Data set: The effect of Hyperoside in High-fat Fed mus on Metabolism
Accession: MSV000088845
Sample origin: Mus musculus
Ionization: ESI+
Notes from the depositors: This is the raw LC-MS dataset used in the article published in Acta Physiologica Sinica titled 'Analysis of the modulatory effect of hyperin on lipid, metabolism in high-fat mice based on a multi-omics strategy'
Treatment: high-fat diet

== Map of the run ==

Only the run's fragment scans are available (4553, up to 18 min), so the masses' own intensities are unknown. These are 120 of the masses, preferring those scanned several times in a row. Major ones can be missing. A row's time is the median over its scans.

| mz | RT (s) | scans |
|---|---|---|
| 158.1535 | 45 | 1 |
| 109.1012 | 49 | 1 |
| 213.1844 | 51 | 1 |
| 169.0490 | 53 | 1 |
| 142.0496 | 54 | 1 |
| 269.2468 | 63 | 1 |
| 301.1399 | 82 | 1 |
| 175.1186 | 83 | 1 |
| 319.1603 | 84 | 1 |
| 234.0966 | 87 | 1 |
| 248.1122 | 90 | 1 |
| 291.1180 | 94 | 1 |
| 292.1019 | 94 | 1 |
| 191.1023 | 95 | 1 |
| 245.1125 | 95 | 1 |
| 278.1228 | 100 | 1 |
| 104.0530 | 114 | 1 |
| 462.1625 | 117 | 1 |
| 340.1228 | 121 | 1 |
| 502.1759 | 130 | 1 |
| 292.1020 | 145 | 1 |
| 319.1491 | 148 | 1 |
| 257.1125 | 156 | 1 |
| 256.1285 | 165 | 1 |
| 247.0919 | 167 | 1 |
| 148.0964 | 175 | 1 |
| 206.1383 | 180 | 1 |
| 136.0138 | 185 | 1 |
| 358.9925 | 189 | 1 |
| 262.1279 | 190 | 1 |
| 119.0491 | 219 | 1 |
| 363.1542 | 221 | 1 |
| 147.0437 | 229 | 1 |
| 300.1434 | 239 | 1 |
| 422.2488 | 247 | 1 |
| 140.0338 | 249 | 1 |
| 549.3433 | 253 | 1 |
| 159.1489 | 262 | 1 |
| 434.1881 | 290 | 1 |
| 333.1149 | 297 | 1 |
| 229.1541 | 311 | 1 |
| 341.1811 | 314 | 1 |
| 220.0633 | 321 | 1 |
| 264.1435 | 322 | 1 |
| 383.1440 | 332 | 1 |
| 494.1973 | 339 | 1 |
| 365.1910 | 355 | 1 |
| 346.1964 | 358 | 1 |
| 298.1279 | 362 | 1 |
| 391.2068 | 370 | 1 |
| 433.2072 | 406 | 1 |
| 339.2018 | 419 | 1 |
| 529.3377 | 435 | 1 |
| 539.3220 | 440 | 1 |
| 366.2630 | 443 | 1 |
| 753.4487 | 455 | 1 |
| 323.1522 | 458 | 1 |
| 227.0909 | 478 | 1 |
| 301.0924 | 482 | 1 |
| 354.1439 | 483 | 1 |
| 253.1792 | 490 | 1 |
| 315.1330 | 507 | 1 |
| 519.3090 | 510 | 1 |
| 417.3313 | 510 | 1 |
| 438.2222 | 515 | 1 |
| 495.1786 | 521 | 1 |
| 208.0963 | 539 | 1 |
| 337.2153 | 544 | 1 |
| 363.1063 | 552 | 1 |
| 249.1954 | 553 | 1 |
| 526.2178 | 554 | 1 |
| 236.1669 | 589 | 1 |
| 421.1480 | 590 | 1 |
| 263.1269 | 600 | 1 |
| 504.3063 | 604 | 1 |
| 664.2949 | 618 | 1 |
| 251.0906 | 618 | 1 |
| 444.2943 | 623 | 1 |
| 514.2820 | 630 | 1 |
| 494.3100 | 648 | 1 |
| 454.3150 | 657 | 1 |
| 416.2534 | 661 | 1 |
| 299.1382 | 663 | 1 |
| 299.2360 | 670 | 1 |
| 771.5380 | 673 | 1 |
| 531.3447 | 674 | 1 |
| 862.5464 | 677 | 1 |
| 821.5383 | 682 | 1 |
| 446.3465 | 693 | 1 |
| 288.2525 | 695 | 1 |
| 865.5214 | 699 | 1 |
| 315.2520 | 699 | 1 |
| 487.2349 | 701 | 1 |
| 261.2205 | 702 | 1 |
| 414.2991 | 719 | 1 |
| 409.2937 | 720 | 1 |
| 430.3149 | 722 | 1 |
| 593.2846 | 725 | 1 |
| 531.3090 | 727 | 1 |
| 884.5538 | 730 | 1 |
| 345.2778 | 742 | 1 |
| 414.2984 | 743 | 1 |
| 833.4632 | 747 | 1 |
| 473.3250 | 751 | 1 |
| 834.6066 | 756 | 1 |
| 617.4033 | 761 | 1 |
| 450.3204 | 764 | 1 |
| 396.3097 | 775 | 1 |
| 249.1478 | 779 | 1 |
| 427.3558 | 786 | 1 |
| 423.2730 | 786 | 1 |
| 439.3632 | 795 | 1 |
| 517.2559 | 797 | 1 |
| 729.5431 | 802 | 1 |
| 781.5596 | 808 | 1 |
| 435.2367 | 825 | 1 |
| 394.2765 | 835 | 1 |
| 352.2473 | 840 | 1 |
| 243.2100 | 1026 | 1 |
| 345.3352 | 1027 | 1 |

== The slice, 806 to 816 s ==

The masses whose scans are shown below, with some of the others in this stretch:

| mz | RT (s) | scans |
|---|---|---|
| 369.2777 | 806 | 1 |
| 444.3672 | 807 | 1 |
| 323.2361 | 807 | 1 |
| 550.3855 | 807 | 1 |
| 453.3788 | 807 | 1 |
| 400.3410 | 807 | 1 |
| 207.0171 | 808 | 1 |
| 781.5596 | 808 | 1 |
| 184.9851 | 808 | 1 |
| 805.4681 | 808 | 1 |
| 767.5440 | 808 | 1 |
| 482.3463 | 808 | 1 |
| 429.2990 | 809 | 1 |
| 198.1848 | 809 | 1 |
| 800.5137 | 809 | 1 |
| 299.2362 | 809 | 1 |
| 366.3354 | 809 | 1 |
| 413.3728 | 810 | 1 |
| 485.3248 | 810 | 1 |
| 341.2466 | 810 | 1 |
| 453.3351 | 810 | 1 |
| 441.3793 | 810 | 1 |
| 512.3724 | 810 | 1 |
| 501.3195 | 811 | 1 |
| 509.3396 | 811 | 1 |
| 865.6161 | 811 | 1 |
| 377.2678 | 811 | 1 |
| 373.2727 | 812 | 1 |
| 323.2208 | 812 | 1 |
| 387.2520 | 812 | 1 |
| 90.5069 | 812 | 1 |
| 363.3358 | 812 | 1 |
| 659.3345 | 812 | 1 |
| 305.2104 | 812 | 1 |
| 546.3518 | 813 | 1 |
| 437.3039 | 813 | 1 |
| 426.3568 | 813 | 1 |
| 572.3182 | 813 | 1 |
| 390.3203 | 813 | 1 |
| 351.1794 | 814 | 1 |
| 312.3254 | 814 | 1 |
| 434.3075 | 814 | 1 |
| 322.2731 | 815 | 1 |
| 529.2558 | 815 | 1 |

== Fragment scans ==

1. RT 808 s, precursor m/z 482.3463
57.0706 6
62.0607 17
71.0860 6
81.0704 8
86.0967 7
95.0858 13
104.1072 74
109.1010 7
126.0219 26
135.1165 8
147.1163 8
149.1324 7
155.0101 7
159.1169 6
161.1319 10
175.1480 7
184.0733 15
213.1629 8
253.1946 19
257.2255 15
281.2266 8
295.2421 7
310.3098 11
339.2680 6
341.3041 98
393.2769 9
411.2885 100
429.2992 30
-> Best ion formula, uncertain: C27H48NO6+. The call may need more than this one scan.
Peaks:
57.0706 = C4H9+
71.0860 = C5H11+
81.0704 = C6H9+
95.0858 = C7H11+
109.1010 = C8H13+
135.1165 = C10H15+
147.1163 = C11H15+
149.1324 = C11H17+
159.1169 = C12H15+
161.1319 = C12H17+
175.1480 = C13H19+
213.1629 = C16H21+
253.1946 = C19H25+
257.2255 = C19H29+
310.3098 = C20H40NO+ (C7H8O5 lost)
339.2680 = C24H35O+
341.3041 = C21H41O3+ (C6H7NO3 lost)
411.2885 = C27H39O3+
429.2992 = C27H41O4+ (2 H2O + NH3 lost)

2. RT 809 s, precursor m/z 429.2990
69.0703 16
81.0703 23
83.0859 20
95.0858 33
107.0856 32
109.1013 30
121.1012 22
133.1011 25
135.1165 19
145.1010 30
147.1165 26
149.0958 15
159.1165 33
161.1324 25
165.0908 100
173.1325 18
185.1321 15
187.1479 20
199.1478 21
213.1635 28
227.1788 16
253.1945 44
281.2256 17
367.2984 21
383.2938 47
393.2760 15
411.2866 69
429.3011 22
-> Ion formula C27H41O4+; adduct and structure open. Class: Steroids and steroid derivatives.
Peaks:
69.0703 = C5H9+
81.0703 = C6H9+
83.0859 = C6H11+
95.0858 = C7H11+
107.0856 = C8H11+
109.1013 = C8H13+
121.1012 = C9H13+
133.1011 = C10H13+
135.1165 = C10H15+
145.1010 = C11H13+
147.1165 = C11H15+
149.0958 = C10H13O+
159.1165 = C12H15+
161.1324 = C12H17+
165.0908 = C10H13O2+
173.1325 = C13H17+
185.1321 = C14H17+
187.1479 = C14H19+
199.1478 = C15H19+
213.1635 = C16H21+
227.1788 = C17H23+
253.1945 = C19H25+ (C8H16O4 lost)
281.2256 = C21H29+ (C6H12O4 lost)
367.2984 = C26H39O+ (CH2O3 lost)
383.2938 = C26H39O2+ (CH2O2 lost)
429.3011 = C27H41O4+ precursor

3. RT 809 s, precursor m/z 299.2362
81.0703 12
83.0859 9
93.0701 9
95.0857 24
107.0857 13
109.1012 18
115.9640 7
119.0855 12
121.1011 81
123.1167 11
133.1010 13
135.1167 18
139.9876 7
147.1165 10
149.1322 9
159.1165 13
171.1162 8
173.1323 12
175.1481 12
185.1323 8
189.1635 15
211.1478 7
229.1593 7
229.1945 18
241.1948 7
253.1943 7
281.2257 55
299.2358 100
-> Ion formula C21H31O+; adduct and structure open.
Peaks:
81.0703 = C6H9+
83.0859 = C6H11+
93.0701 = C7H9+
95.0857 = C7H11+
107.0857 = C8H11+ (C13H20O lost)
109.1012 = C8H13+ (C13H18O lost)
119.0855 = C9H11+ (C12H20O lost)
121.1011 = C9H13+ (C12H18O lost)
123.1167 = C9H15+ (C12H16O lost)
133.1010 = C10H13+ (C11H18O lost)
135.1167 = C10H15+ (C11H16O lost)
147.1165 = C11H15+ (C10H16O lost)
149.1322 = C11H17+ (C10H14O lost)
159.1165 = C12H15+ (C9H16O lost)
171.1162 = C13H15+ (C8H16O lost)
173.1323 = C13H17+ (C8H14O lost)
175.1481 = C13H19+ (C8H12O lost)
185.1323 = C14H17+ (C7H14O lost)
189.1635 = C14H21+ (C7H10O lost)
211.1478 = C16H19+ (C5H12O lost)
229.1593 = C16H21O+ (C5H10 lost)
229.1945 = C17H25+ (C4H6O lost)
241.1948 = C18H25+ (C3H6O lost)
253.1943 = C19H25+ (C2H6O lost)
281.2257 = C21H29+ (H2O lost)
299.2358 = C21H31O+ precursor

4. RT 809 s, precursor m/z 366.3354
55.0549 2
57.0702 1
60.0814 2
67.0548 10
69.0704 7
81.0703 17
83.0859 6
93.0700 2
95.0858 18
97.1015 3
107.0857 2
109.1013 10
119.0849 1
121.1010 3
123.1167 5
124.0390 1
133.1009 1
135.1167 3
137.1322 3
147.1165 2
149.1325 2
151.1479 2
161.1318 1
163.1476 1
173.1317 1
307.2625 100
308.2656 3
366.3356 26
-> Tentatively the lipid FA 18:2 ester of choline (C23H44NO2, [M]+).
Peaks:
67.0548 = C5H7+
69.0704 = C5H9+
81.0703 = C6H9+
83.0859 = C6H11+
95.0858 = C7H11+
109.1013 = C8H13+
123.1167 = C9H15+
307.2625 = C20H35O2+ (C3H9N lost)
366.3356 = C23H44NO2+ precursor

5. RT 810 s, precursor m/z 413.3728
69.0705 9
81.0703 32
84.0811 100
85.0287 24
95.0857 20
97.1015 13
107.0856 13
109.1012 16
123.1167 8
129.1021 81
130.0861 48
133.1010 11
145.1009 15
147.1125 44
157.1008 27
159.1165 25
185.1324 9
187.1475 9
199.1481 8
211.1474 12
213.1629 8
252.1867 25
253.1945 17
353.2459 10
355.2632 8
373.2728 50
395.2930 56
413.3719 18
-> Likely Lys-C18:0, CCCCCCCCCCCCCCCCCC(=O)NC(CCCCN)C(=O)O or a close isomer (C24H48N2O3, [M+H]+). Class: Carboxylic acids and derivatives.
Peaks:
69.0705 = C5H9+
81.0703 = C6H9+
84.0811 = C5H10N+
85.0287 = C4H5O2+
95.0857 = C7H11+
97.1015 = C7H13+
107.0856 = C8H11+
109.1012 = C8H13+
123.1167 = C9H15+
129.1021 = C6H13N2O+
130.0861 = C6H12NO2+
133.1010 = C10H13+
145.1009 = C11H13+
147.1125 = C6H15N2O2+
157.1008 = C12H13+
159.1165 = C12H15+
185.1324 = C14H17+
187.1475 = C14H19+
199.1481 = C15H19+
211.1474 = C16H19+
213.1629 = C16H21+
413.3719 = C24H49N2O3+ precursor

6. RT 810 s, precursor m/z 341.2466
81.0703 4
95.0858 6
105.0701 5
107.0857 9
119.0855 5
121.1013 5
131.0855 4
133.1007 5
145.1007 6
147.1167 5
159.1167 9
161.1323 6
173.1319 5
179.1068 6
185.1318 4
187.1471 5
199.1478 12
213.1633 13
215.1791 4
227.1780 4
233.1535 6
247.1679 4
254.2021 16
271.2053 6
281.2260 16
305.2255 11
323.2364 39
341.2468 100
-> Ion formula C23H33O2+; adduct and structure open.
Peaks:
81.0703 = C6H9+
95.0858 = C7H11+
105.0701 = C8H9+
107.0857 = C8H11+
119.0855 = C9H11+
121.1013 = C9H13+
131.0855 = C10H11+
133.1007 = C10H13+
145.1007 = C11H13+ (C12H20O2 lost)
147.1167 = C11H15+ (C12H18O2 lost)
159.1167 = C12H15+ (C11H18O2 lost)
161.1323 = C12H17+ (C11H16O2 lost)
173.1319 = C13H17+ (C10H16O2 lost)
179.1068 = C11H15O2+ (C12H18 lost)
185.1318 = C14H17+ (C9H16O2 lost)
187.1471 = C14H19+ (C9H14O2 lost)
199.1478 = C15H19+ (C8H14O2 lost)
213.1633 = C16H21+ (C7H12O2 lost)
215.1791 = C16H23+ (C7H10O2 lost)
233.1535 = C15H21O2+ (C8H12 lost)
254.2021 = C19H26+•
271.2053 = C19H27O+ (C4H6O lost)
281.2260 = C21H29+ (C2H4O2 lost)
305.2255 = C23H29+ (2 H2O lost)
323.2364 = C23H31O+ (H2O lost)
341.2468 = C23H33O2+ precursor

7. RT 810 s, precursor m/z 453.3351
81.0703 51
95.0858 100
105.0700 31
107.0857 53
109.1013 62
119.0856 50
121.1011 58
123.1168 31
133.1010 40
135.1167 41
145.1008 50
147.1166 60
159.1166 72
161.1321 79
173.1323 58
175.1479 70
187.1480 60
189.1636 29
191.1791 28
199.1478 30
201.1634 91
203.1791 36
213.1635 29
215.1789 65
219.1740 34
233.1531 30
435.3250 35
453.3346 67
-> Ion formula C30H45O3+; adduct and structure open. Class: Prenol lipids.
Peaks:
81.0703 = C6H9+
95.0858 = C7H11+
105.0700 = C8H9+
107.0857 = C8H11+
109.1013 = C8H13+
119.0856 = C9H11+
121.1011 = C9H13+
123.1168 = C9H15+
133.1010 = C10H13+
135.1167 = C10H15+
145.1008 = C11H13+
147.1166 = C11H15+
159.1166 = C12H15+
161.1321 = C12H17+
173.1323 = C13H17+
175.1479 = C13H19+
187.1480 = C14H19+
189.1636 = C14H21+
191.1791 = C14H23+
199.1478 = C15H19+
201.1634 = C15H21+
203.1791 = C15H23+
213.1635 = C16H21+
215.1789 = C16H23+
219.1740 = C15H23O+
233.1531 = C15H21O2+
435.3250 = C30H43O2+ (H2O lost)
453.3346 = C30H45O3+ precursor

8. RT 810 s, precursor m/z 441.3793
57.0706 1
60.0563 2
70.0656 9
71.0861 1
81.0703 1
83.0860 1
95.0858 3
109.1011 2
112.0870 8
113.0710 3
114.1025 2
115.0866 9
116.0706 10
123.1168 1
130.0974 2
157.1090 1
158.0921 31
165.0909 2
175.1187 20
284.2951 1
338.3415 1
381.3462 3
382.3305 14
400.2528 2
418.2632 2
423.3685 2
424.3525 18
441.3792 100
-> C24H48N4O3, [M+H]+: CCCCCCCCCCCCCCCCCC(=O)NC(CCCNC(=N)N)C(=O)O or an isomer (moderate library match). Chain, branch and double-bond positions are not determined.
Peaks:
57.0706 = C4H9+
70.0656 = C4H8N+
71.0861 = C5H11+
81.0703 = C6H9+
83.0860 = C6H11+
95.0858 = C7H11+
109.1011 = C8H13+
112.0870 = C5H10N3+
113.0710 = C5H9N2O+
114.1025 = C5H12N3+
115.0866 = C5H11N2O+
116.0706 = C5H10NO2+
123.1168 = C9H15+
130.0974 = C5H12N3O+
158.0921 = C6H12N3O2+
165.0909 = C10H13O2+
175.1187 = C6H15N4O2+
381.3462 = C23H45N2O2+ (CH4N2O lost)
382.3305 = C23H44NO3+ (CH5N3 lost)
424.3525 = C24H46N3O3+ (NH3 lost)
441.3792 = C24H49N4O3+ precursor

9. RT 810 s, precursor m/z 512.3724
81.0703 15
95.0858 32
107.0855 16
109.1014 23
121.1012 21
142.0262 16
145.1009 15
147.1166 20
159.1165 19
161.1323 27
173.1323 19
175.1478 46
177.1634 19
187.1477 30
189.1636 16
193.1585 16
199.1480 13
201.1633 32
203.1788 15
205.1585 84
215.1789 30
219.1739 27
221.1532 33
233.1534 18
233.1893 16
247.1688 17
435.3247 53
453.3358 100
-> C32H50NO4+ fits the precursor's mass; [M+NH4]+ of C32H46O4. Structure not assigned.
Peaks:
81.0703 = C6H9+
95.0858 = C7H11+
107.0855 = C8H11+
109.1014 = C8H13+
121.1012 = C9H13+
142.0262 = C6H6O4+•
145.1009 = C11H13+
147.1166 = C11H15+
159.1165 = C12H15+
161.1323 = C12H17+
173.1323 = C13H17+
175.1478 = C13H19+
177.1634 = C13H21+
187.1477 = C14H19+
189.1636 = C14H21+
193.1585 = C13H21O+
199.1480 = C15H19+
201.1633 = C15H21+
203.1788 = C15H23+
205.1585 = C14H21O+
215.1789 = C16H23+
219.1739 = C15H23O+
221.1532 = C14H21O2+
233.1534 = C15H21O2+
233.1893 = C16H25O+
247.1688 = C16H23O2+
435.3247 = C30H43O2+ (C2H7NO2 lost)
453.3358 = C30H45O3+ (C2H5NO lost)

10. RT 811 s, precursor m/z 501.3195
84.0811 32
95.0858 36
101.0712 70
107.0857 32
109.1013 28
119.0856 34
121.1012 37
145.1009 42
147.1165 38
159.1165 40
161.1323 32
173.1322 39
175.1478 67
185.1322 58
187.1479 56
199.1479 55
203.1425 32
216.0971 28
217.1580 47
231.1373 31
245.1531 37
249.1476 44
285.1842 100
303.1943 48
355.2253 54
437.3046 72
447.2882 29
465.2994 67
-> Neutral losses: 2 H2O to 465.2994, 3 H2O to 447.2882, CH2O2 + H2O to 437.3046. By mass alone: 173.1322 C13H17+, 161.1323 C12H17+, 159.1165 C12H15+, 147.1165 C11H15+, 145.1009 C11H13+, 121.1012 C9H13+, 119.0856 C9H11+, 109.1013 C8H13+, 107.0857 C8H11+, 101.0712 C4H9N2O+, 95.0858 C7H11+, 84.0811 C5H10N+.

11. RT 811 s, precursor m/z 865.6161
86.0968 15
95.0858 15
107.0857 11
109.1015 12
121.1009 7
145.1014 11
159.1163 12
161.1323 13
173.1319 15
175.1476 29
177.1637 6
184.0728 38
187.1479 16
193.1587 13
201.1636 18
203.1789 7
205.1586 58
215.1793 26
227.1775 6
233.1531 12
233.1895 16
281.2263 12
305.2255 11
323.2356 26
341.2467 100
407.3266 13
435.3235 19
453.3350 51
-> By mass alone: 173.1319 C13H17+, 161.1323 C12H17+, 159.1163 C12H15+, 145.1014 C11H13+, 121.1009 C9H13+, 109.1015 C8H13+, 107.0857 C8H11+, 95.0858 C7H11+, 86.0968 C5H12N+.

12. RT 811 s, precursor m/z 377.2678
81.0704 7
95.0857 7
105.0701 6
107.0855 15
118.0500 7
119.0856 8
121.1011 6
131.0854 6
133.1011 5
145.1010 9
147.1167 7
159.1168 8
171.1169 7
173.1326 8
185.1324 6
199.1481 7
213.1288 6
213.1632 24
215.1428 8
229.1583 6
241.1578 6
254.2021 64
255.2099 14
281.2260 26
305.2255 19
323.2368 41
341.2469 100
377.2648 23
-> Ion formula C23H37O4+; adduct and structure open. Class: Steroids and steroid derivatives.
Peaks:
81.0704 = C6H9+
95.0857 = C7H11+
105.0701 = C8H9+
107.0855 = C8H11+
119.0856 = C9H11+
121.1011 = C9H13+
131.0854 = C10H11+
133.1011 = C10H13+
145.1010 = C11H13+
147.1167 = C11H15+
159.1168 = C12H15+
171.1169 = C13H15+
173.1326 = C13H17+
185.1324 = C14H17+ (C9H20O4 lost)
199.1481 = C15H19+ (C8H18O4 lost)
213.1632 = C16H21+ (C7H16O4 lost)
215.1428 = C15H19O+ (C8H18O3 lost)
229.1583 = C16H21O+ (C7H16O3 lost)
254.2021 = C19H26+•
255.2099 = C19H27+ (C4H10O4 lost)
281.2260 = C21H29+
305.2255 = C23H29+
323.2368 = C23H31O+ (3 H2O lost)
341.2469 = C23H33O2+ (2 H2O lost)
377.2648 = C23H37O4+ precursor

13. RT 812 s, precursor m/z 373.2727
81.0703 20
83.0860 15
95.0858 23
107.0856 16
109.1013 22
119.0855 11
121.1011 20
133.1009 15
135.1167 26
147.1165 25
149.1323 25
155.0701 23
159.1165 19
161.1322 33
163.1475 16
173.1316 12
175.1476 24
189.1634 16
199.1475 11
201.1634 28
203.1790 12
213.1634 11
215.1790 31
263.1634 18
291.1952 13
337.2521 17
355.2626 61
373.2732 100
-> Ion formula C24H37O3+; adduct and structure open. Class: Steroids and steroid derivatives. May be an in-source fragment.
Peaks:
81.0703 = C6H9+
83.0860 = C6H11+
95.0858 = C7H11+
107.0856 = C8H11+
109.1013 = C8H13+
119.0855 = C9H11+
121.1011 = C9H13+
133.1009 = C10H13+
135.1167 = C10H15+
147.1165 = C11H15+
149.1323 = C11H17+
155.0701 = C8H11O3+
159.1165 = C12H15+
161.1322 = C12H17+
163.1475 = C12H19+
173.1316 = C13H17+
175.1476 = C13H19+ (C11H18O3 lost)
189.1634 = C14H21+ (C10H16O3 lost)
199.1475 = C15H19+ (C9H18O3 lost)
201.1634 = C15H21+ (C9H16O3 lost)
203.1790 = C15H23+ (C9H14O3 lost)
213.1634 = C16H21+ (C8H16O3 lost)
215.1790 = C16H23+ (C8H14O3 lost)
263.1634 = C16H23O3+ (C8H14 lost)
291.1952 = C18H27O3+ (C6H10 lost)
337.2521 = C24H33O+ (2 H2O lost)
355.2626 = C24H35O2+ (H2O lost)
373.2732 = C24H37O3+ precursor

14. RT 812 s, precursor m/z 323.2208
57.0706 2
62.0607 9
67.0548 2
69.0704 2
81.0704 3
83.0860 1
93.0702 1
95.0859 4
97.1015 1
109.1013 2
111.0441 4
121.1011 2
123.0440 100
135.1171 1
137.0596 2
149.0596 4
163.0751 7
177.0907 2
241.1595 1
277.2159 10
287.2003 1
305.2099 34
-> Ion C19H31O4+, likely [M+H]+ of C19H30O4; structure open.
Possible structures for C19H30O4 [M+H]+ (probability):
O=C(O)CCCCCCCCCCCCc1cc(O)cc(O)c1 (in silico): 0.17
other: 0.83
Peaks:
95.0859 = C7H11+
123.0440 = C7H7O2+
149.0596 = C9H9O2+ (C10H22O2 lost)
163.0751 = C10H11O2+ (C9H20O2 lost)
277.2159 = C18H29O2+ (CH2O2 lost)

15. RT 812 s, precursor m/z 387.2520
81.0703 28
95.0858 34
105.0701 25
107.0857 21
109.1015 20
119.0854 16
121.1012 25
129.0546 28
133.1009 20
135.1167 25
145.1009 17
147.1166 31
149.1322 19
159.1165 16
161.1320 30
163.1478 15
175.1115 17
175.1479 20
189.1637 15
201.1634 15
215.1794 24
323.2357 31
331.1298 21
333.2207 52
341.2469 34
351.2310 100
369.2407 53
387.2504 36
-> Ion formula C24H35O4+; adduct and structure open. Class: Steroids and steroid derivatives.
Peaks:
81.0703 = C6H9+
95.0858 = C7H11+
105.0701 = C8H9+
107.0857 = C8H11+
109.1015 = C8H13+
119.0854 = C9H11+
121.1012 = C9H13+
129.0546 = C6H9O3+
133.1009 = C10H13+
135.1167 = C10H15+
145.1009 = C11H13+
147.1166 = C11H15+
149.1322 = C11H17+
159.1165 = C12H15+
161.1320 = C12H17+
163.1478 = C12H19+
175.1115 = C12H15O+
175.1479 = C13H19+
189.1637 = C14H21+ (C10H14O4 lost)
201.1634 = C15H21+ (C9H14O4 lost)
215.1794 = C16H23+ (C8H12O4 lost)
323.2357 = C23H31O+ (CH2O2 + H2O lost)
333.2207 = C24H29O+ (3 H2O lost)
341.2469 = C23H33O2+ (CH2O2 lost)
351.2310 = C24H31O2+ (2 H2O lost)
387.2504 = C24H35O4+ precursor

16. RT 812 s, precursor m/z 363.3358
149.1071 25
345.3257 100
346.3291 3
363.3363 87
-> Ion C23H43N2O+, likely [M+H]+ of C23H42N2O; structure open.
Peaks:
149.1071 = C9H13N2+
345.3257 = C23H41N2+ (H2O lost)
363.3363 = C23H43N2O+ precursor

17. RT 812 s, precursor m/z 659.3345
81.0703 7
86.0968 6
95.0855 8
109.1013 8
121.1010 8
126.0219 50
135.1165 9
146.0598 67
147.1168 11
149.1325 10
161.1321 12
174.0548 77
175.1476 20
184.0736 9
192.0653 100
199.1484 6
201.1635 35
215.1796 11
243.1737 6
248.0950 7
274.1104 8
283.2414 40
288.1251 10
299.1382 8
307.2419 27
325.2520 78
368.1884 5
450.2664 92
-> By mass alone: 161.1321 C12H17+, 149.1325 C11H17+, 147.1168 C11H15+, 135.1165 C10H15+, 121.1010 C9H13+, 109.1013 C8H13+, 95.0855 C7H11+, 86.0968 C5H12N+, 81.0703 C6H9+.

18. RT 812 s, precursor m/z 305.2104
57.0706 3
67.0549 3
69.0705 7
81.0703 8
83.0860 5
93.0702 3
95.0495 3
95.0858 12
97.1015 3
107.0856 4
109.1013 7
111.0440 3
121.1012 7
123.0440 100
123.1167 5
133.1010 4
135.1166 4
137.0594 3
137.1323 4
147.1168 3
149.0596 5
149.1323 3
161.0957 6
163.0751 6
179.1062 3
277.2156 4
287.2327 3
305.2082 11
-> Appears at about the same time as scan 14, and together they fit one molecule, C19H30O4, as [M+H]+ there and [M+H-H2O]+ here. So this ion is probably C19H29O3+.
Peaks:
69.0705 = C5H9+
81.0703 = C6H9+
83.0860 = C6H11+
95.0858 = C7H11+
107.0856 = C8H11+ (C11H18O3 lost)
109.1013 = C8H13+ (C11H16O3 lost)
121.1012 = C9H13+ (C10H16O3 lost)
123.0440 = C7H7O2+ (C12H22O lost)
123.1167 = C9H15+ (C10H14O3 lost)
135.1166 = C10H15+ (C9H14O3 lost)
137.1323 = C10H17+ (C9H12O3 lost)
149.0596 = C9H9O2+ (C10H20O lost)
161.0957 = C11H13O+ (C8H16O2 lost)
163.0751 = C10H11O2+ (C9H18O lost)
305.2082 = C19H29O3+ precursor

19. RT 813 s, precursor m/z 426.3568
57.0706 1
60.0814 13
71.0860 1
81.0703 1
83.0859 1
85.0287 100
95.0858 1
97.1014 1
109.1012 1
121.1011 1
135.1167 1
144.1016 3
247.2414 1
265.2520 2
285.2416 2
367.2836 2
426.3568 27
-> Ion formula C25H48NO4+; adduct and structure open. Class: Fatty Acyls.
Peaks:
60.0814 = C3H10N+
85.0287 = C4H5O2+
426.3568 = C25H48NO4+ precursor

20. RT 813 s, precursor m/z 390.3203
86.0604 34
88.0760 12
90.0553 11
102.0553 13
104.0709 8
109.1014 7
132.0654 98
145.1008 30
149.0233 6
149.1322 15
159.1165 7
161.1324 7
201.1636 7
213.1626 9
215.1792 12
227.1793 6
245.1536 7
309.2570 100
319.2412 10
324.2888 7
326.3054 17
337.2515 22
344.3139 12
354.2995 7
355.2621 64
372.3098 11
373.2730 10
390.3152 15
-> Ion C21H44NO5+, likely [M+H]+ of C21H43NO5; structure open.
Peaks:
86.0604 = C4H8NO+
88.0760 = C4H10NO+
90.0553 = C3H8NO2+
102.0553 = C4H8NO2+
104.0709 = C4H10NO2+
109.1014 = C8H13+
132.0654 = C5H10NO3+
145.1008 = C11H13+
149.1322 = C11H17+
159.1165 = C12H15+
161.1324 = C12H17+
201.1636 = C15H21+
324.2888 = C20H38NO2+
326.3054 = C20H40NO2+ (CH2O2 + H2O lost)
354.2995 = C21H40NO3+ (2 H2O lost)
372.3098 = C21H42NO4+ (H2O lost)

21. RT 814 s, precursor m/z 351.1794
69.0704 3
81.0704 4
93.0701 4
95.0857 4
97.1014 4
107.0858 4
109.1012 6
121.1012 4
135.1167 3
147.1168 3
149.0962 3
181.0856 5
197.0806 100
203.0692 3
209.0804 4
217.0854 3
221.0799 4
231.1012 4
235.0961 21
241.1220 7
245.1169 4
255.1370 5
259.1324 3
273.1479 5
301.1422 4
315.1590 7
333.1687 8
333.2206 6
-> Ion C19H27O6+, likely [M+H]+ of C19H26O6; structure open.
Peaks:
81.0704 = C6H9+
93.0701 = C7H9+
95.0857 = C7H11+
97.1014 = C7H13+
109.1012 = C8H13+
121.1012 = C9H13+
181.0856 = C10H13O3+ (C9H14O3 lost)
197.0806 = C10H13O4+ (C9H14O2 lost)
231.1012 = C14H15O3+ (C5H12O3 lost)
235.0961 = C13H15O4+ (C6H12O2 lost)
241.1220 = C16H17O2+
255.1370 = C17H19O2+
273.1479 = C17H21O3+ (C2H6O3 lost)
315.1590 = C19H23O4+ (2 H2O lost)
333.1687 = C19H25O5+ (H2O lost)

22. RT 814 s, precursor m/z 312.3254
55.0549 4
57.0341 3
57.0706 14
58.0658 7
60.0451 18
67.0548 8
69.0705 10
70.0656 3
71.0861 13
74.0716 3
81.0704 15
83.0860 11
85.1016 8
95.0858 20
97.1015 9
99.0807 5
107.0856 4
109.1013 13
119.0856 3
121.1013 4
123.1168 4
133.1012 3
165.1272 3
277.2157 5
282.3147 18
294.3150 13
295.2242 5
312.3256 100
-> Ion formula C20H42NO+; adduct and structure open.
Peaks:
55.0549 = C4H7+
57.0341 = C3H5O+
57.0706 = C4H9+
58.0658 = C3H8N+
60.0451 = C2H6NO+
67.0548 = C5H7+
69.0705 = C5H9+
70.0656 = C4H8N+
71.0861 = C5H11+
81.0704 = C6H9+
83.0860 = C6H11+
85.1016 = C6H13+
95.0858 = C7H11+
97.1015 = C7H13+
99.0807 = C6H11O+
107.0856 = C8H11+
109.1013 = C8H13+
121.1013 = C9H13+
123.1168 = C9H15+
282.3147 = C19H40N+ (CH2O lost)
294.3150 = C20H40N+ (H2O lost)
312.3256 = C20H42NO+ precursor

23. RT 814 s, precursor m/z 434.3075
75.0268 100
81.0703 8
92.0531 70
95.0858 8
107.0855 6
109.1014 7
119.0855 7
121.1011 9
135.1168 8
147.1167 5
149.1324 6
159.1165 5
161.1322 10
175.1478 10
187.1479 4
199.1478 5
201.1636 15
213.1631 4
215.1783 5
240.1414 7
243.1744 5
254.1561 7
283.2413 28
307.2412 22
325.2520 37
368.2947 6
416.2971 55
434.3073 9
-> Best ion formula, uncertain: C26H44NO2S+.
Peaks:
75.0268 = C3H7S+
81.0703 = C6H9+
92.0531 = C3H10NS+
95.0858 = C7H11+
107.0855 = C8H11+
109.1014 = C8H13+
119.0855 = C9H11+
121.1011 = C9H13+
135.1168 = C10H15+
147.1167 = C11H15+
149.1324 = C11H17+
159.1165 = C12H15+
161.1322 = C12H17+
175.1478 = C13H19+
187.1479 = C14H19+
199.1478 = C15H19+
201.1636 = C15H21+
213.1631 = C16H21+
240.1414 = C13H22NOS+ (C13H22O lost)
243.1744 = C17H23O+ (C9H21NOS lost)
283.2413 = C21H31+ (C5H13NO2S lost)
307.2412 = C23H31+
325.2520 = C23H33O+
368.2947 = C25H38NO+
416.2971 = C26H42NOS+ (H2O lost)
434.3073 = C26H44NO2S+ precursor

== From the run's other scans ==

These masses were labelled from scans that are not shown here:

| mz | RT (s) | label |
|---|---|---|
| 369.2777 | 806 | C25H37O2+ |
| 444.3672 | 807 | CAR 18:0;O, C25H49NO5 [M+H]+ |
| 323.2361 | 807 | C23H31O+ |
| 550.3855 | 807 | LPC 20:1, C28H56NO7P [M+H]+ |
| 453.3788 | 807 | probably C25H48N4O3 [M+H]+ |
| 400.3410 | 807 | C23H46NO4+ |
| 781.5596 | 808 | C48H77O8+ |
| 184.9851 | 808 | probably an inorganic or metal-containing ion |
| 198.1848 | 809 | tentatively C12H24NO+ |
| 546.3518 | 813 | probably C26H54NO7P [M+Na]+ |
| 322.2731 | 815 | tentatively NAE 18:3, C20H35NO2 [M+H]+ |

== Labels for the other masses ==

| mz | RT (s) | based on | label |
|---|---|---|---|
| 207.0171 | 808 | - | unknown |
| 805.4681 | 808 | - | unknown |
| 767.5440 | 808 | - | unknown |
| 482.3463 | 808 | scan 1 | tentatively C27H48NO6+ |
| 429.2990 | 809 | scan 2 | C27H41O4+ |
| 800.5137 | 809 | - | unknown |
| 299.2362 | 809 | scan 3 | C21H31O+ |
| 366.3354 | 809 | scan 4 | tentatively FA 18:2 ester of choline, C23H44NO2 [M]+ |
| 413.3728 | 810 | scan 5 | likely Lys-C18:0 or an isomer, C24H48N2O3 [M+H]+ |
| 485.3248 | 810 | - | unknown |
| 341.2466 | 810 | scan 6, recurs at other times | C23H33O2+ (perhaps background, or a peak's tail) |
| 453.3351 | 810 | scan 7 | C30H45O3+ |
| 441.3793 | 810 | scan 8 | tentatively CCCCCCCCCCCCCCCCCC(=O)NC(CCCNC(=N)N)C(=O)O or an isomer, C24H48N4O3 [M+H]+ |
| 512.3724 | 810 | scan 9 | probably C32H46O4 [M+NH4]+ |
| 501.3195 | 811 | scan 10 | unknown |
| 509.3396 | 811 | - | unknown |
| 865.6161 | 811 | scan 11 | unknown |
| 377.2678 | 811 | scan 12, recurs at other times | C23H37O4+ (perhaps background, or a peak's tail) |
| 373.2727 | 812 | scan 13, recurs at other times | C24H37O3+ (perhaps background, or a peak's tail) |
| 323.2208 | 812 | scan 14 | probably C19H30O4 [M+H]+ |
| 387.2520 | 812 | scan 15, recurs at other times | C24H35O4+ (perhaps background, or a peak's tail) |
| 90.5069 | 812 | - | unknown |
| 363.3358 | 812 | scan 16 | probably C23H42N2O [M+H]+ |
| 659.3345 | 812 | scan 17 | unknown |
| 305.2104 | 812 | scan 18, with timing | probably [M+H-H2O]+ of the molecule that gives 323.2208 (C19H30O4) |
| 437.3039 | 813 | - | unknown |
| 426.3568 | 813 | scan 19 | C25H48NO4+ |
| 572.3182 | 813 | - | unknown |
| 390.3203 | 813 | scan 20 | probably C21H43NO5 [M+H]+ |
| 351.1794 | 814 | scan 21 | probably C19H26O6 [M+H]+ |
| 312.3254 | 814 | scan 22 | C20H42NO+ |
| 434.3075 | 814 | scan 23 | tentatively C26H44NO2S+ |
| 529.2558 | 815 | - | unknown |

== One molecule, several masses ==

- At 812 s, 2 masses probably come from one molecule, C19H30O4: 323.2208 [M+H]+ and 305.2104 [M+H-H2O]+.